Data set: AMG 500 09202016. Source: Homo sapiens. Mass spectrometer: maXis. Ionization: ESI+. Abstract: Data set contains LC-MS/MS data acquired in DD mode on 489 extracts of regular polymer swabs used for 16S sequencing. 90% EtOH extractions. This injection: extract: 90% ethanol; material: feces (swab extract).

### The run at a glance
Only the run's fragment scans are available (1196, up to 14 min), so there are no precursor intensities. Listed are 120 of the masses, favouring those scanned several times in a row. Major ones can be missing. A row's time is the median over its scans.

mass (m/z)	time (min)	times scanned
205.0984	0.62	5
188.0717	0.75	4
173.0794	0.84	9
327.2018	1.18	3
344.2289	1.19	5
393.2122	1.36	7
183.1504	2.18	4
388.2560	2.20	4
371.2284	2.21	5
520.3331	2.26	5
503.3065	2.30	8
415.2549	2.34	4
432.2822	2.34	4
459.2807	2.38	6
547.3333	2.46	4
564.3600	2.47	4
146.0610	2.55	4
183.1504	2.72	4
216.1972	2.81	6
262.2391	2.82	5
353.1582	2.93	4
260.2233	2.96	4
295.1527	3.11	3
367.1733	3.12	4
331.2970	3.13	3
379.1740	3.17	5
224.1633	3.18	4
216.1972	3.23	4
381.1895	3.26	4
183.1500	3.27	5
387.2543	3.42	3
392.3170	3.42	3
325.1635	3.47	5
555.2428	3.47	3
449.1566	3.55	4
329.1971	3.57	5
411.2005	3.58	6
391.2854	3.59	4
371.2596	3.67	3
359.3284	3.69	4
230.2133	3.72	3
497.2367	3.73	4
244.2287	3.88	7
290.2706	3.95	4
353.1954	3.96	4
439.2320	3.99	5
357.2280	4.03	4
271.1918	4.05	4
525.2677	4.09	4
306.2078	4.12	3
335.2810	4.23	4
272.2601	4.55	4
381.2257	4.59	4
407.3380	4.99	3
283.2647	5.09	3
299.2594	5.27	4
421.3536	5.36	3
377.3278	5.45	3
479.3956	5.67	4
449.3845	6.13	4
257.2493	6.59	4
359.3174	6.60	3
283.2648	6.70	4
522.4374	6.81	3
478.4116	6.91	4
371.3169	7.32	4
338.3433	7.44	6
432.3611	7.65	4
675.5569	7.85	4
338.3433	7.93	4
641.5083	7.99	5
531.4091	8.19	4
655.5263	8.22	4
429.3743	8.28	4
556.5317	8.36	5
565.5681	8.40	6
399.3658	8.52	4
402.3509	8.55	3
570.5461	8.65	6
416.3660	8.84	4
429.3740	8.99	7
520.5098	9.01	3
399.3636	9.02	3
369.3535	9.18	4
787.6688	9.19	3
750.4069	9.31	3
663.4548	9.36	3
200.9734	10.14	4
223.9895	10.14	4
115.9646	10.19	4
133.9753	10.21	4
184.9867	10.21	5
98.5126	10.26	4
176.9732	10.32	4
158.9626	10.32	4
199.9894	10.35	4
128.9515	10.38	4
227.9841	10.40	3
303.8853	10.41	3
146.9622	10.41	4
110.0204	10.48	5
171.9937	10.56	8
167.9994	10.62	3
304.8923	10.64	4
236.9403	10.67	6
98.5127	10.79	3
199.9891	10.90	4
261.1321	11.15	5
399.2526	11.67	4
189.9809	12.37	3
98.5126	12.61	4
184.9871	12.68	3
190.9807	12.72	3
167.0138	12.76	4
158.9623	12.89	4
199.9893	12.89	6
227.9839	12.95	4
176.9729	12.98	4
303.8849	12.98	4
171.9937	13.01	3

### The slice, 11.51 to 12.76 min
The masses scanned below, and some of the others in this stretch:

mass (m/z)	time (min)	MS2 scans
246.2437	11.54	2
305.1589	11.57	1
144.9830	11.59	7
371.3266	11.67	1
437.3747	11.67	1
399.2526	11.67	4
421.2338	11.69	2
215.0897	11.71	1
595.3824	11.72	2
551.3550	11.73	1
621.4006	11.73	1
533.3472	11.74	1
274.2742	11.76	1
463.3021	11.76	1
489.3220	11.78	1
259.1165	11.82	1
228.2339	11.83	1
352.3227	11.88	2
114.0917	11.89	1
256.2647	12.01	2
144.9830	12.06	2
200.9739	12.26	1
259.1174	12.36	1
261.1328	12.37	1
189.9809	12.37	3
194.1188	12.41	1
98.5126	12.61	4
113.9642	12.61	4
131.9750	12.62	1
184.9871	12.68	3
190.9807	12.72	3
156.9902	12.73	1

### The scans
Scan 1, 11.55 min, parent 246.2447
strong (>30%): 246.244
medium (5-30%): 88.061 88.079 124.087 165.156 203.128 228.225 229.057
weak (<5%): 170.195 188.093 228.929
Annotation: Tentative composition C14H32NO2+. A better scan would help confirm this.

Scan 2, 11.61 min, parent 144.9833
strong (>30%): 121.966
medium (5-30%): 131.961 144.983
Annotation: Tentative composition C5H2N2NaS+. A better scan would help confirm this. Much of the strong signal is not assigned to this ion.

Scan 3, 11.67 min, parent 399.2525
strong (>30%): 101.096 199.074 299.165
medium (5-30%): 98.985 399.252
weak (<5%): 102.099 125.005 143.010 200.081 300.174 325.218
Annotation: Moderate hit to Tri(butoxyethyl)phosphate, CCCCOCCOP(=O)(OCCOCCCC)OCCOCCCC; C18H39O7P as [M+H]+. The formula is firmer than the structure.
Assigned peaks: m/z 399.252 precursor | m/z 299.165 C12H28O6P+ | m/z 143.010 C2H8O5P+ | m/z 101.096 C6H13O+ | m/z 98.985 H4O4P+

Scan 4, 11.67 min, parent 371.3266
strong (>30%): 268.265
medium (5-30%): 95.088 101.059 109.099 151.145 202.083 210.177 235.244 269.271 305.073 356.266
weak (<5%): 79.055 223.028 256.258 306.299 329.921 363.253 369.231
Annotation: The ion is C21H43N2O3+.
Assigned peaks: m/z 268.265 C17H34NO+ | m/z 235.244 C17H31+ | m/z 101.059 C5H9O2+ | m/z 79.055 C6H7+

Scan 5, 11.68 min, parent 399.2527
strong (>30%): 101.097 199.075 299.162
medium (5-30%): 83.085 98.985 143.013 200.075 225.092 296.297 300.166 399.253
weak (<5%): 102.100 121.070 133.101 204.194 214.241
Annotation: Formula C18H39O7P, ion [M+H]+. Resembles Tri(butoxyethyl)phosphate (CCCCOCCOP(=O)(OCCOCCCC)OCCOCCCC) but not peak for peak; possibly an isomer. (Organic phosphoric acids and derivatives).
Assigned peaks: m/z 399.253 precursor | m/z 299.162 C12H28O6P+ | m/z 101.097 C6H13O+ | m/z 98.985 H4O4P+ | m/z 83.085 C6H11+

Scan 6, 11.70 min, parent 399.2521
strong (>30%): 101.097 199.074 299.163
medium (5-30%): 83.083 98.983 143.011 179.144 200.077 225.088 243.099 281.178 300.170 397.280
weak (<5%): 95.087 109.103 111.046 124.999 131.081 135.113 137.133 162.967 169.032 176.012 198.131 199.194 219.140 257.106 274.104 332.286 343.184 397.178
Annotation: [M+H]+ of C18H39O7P. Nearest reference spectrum Tri(butoxyethyl)phosphate, CCCCOCCOP(=O)(OCCOCCCC)OCCOCCCC; the fit is partial, so an isomer is as likely. Class: Organic phosphoric acids and derivatives.
Assigned peaks: m/z 299.163 C12H28O6P+ | m/z 243.099 C8H20O6P+ | m/z 225.088 C8H18O5P+ | m/z 143.011 C2H8O5P+ | m/z 124.999 C2H6O4P+ | m/z 101.097 C6H13O+ | m/z 98.983 H4O4P+

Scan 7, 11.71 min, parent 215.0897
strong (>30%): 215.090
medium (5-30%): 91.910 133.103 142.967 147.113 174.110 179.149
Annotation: [M+H]+ of C14H14S; best candidate, uncertain: Dibenzyl sulfide, c1ccc(CSCc2ccccc2)cc1.

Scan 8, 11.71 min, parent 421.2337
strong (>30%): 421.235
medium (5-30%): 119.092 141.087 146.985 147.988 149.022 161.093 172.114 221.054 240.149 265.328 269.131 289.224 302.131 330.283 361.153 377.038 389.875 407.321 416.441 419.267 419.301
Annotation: Appears at about the same time as scan 3, and the two masses fit one molecule, C18H39O7P, as [M+H]+ there and [M+Na]+ here. That would make the ion C18H39NaO7P+.

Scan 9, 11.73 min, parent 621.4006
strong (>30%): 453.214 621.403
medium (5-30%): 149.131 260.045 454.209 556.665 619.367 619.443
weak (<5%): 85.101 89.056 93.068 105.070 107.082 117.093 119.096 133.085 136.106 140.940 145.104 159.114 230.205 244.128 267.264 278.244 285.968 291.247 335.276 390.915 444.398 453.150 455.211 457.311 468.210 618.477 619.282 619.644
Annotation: Small ions: 117.093 C6H13O2+, 85.101 C6H13+. No formula scored well. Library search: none.

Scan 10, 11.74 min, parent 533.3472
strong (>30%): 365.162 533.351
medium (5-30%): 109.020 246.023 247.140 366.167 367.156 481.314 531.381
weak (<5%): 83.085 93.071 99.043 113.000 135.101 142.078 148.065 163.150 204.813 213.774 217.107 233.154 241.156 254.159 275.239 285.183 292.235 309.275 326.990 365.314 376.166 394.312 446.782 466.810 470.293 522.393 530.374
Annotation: Small ions: 163.150 C12H19+, 135.101 C6H15O3+. No formula scored well. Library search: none.

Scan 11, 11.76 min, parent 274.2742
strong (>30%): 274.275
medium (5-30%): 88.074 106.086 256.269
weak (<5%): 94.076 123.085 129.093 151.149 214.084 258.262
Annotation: The ion is C16H36NO2+.

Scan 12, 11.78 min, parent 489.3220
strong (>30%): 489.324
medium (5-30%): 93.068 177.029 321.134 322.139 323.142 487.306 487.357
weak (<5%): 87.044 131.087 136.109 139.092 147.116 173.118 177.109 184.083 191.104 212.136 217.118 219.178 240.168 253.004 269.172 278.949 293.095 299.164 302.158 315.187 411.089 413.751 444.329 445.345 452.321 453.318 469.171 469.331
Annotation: Small ions: 87.044 C4H7O2+. No formula scored well. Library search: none.

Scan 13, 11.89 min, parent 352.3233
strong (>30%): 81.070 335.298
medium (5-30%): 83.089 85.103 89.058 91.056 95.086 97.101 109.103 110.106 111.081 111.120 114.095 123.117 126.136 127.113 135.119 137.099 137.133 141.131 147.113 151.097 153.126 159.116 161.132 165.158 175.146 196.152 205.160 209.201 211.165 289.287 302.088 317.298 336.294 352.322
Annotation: Tentative composition C22H42NO2+.
Assigned peaks: m/z 352.322 precursor | m/z 336.294 C21H38NO2+ (CH4 lost) | m/z 335.298 C22H39O2+ (NH3 lost) | m/z 289.287 C21H37+ (CH5NO2 lost) | m/z 161.132 C12H17+ | m/z 159.116 C12H15+ | m/z 137.133 C10H17+ | m/z 135.119 C10H15+ | m/z 127.113 C8H15O+ | m/z 123.117 C9H15+ | m/z 111.081 C7H11O+ | m/z 109.103 C8H13+ | m/z 97.101 C7H13+ | m/z 95.086 C7H11+ | m/z 91.056 C7H7+ | m/z 85.103 C6H13+ | m/z 81.070 C6H9+

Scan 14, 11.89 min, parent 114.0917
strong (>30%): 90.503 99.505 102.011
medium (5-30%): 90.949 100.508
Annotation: Tentative composition C6H12NO+. Possibly formed in the source. Much of the strong signal is not assigned to this ion.

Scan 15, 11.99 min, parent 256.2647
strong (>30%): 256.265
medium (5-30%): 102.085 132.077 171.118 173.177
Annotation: Tentative composition C16H34NO+. A better scan would help confirm this.

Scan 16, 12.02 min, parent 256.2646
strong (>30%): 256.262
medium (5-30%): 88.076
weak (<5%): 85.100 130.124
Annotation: Ion C16H34NO+, likely [M+H]+ of C16H33NO; structure open.
Assigned peaks: m/z 256.262 precursor | m/z 130.124 C7H16NO+ | m/z 88.076 C4H10NO+ | m/z 85.100 C6H13+
Possible structures for C16H33NO [M+H]+ (probability): Palmitamide, CCCCCCCCCCCCCCCC(N)=O 0.36 | not listed 0.64

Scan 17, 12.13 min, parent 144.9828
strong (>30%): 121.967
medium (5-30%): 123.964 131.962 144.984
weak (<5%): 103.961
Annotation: Likely inorganic or metal-containing ion.

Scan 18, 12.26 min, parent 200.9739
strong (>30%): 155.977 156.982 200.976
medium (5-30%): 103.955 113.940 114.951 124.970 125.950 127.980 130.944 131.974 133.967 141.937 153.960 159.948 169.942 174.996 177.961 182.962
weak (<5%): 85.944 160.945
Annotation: Mass differences fit H2O to 182.962. Ranked ion formulas (unconfirmed): C4H6KN2O3S+, score 0.20. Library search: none.

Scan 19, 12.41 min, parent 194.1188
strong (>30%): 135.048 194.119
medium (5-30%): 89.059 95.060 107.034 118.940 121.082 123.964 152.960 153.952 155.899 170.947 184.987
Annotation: The ion is C11H16NO2+. A better scan would help confirm this.

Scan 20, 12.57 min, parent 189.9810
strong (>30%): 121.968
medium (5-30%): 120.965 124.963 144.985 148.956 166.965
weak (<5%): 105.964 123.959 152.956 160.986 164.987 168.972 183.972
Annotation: Likely inorganic or metal-containing ion. A better scan would help confirm this.

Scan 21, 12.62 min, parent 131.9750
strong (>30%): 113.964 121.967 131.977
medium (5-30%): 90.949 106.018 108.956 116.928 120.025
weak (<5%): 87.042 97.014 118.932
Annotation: Likely inorganic or metal-containing ion.

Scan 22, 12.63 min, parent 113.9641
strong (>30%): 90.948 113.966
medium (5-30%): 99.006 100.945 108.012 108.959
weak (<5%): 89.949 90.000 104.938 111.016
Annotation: Likely inorganic or metal-containing ion.

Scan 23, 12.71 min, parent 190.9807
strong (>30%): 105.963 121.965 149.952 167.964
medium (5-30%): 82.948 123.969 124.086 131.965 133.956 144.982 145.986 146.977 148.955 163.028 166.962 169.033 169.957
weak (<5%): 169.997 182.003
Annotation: Likely inorganic or metal-containing ion.

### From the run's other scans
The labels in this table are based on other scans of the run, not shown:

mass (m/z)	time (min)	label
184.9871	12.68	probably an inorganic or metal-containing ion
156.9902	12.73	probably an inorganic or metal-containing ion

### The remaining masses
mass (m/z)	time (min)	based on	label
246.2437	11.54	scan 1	tentatively C14H32NO2+
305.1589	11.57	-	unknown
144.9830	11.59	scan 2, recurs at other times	tentatively C5H2N2NaS+ (the spectrum may be mixed) (perhaps background, or a peak's tail)
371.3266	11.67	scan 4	C21H43N2O3+
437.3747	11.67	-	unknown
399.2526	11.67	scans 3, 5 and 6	tentatively Tri(butoxyethyl)phosphate or an isomer, C18H39O7P [M+H]+, usually a lab contaminant
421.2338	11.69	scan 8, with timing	probably [M+Na]+ of the molecule that gives 399.2526 (tentatively Tri(butoxyethyl)phosphate or an isomer), usually a lab contaminant
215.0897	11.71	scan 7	tentatively Dibenzyl sulfide, C14H14S [M+H]+
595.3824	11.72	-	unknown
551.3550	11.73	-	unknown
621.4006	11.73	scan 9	unknown
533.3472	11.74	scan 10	unknown
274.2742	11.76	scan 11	probably C16H36NO2+
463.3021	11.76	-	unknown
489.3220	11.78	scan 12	unknown
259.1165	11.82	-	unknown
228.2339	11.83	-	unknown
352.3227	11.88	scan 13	tentatively C22H42NO2+
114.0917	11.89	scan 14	tentatively C6H12NO+ (the spectrum may be mixed)
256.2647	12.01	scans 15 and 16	probably C16H33NO [M+H]+
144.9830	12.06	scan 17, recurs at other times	probably an inorganic or metal-containing ion (perhaps background, or a peak's tail)
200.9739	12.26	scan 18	unknown
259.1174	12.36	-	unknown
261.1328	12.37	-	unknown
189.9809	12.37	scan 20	probably an inorganic or metal-containing ion
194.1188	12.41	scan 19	probably C11H16NO2+
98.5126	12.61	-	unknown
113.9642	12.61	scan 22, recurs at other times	probably an inorganic or metal-containing ion (perhaps background, or a peak's tail)
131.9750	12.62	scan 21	probably an inorganic or metal-containing ion
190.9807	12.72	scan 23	probably an inorganic or metal-containing ion

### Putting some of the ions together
- At 11.67 min, 2 masses probably come from one molecule, tentatively Tri(butoxyethyl)phosphate or an isomer (C18H39O7P), usually a lab contaminant: 399.2526 [M+H]+ and 421.2338 [M+Na]+.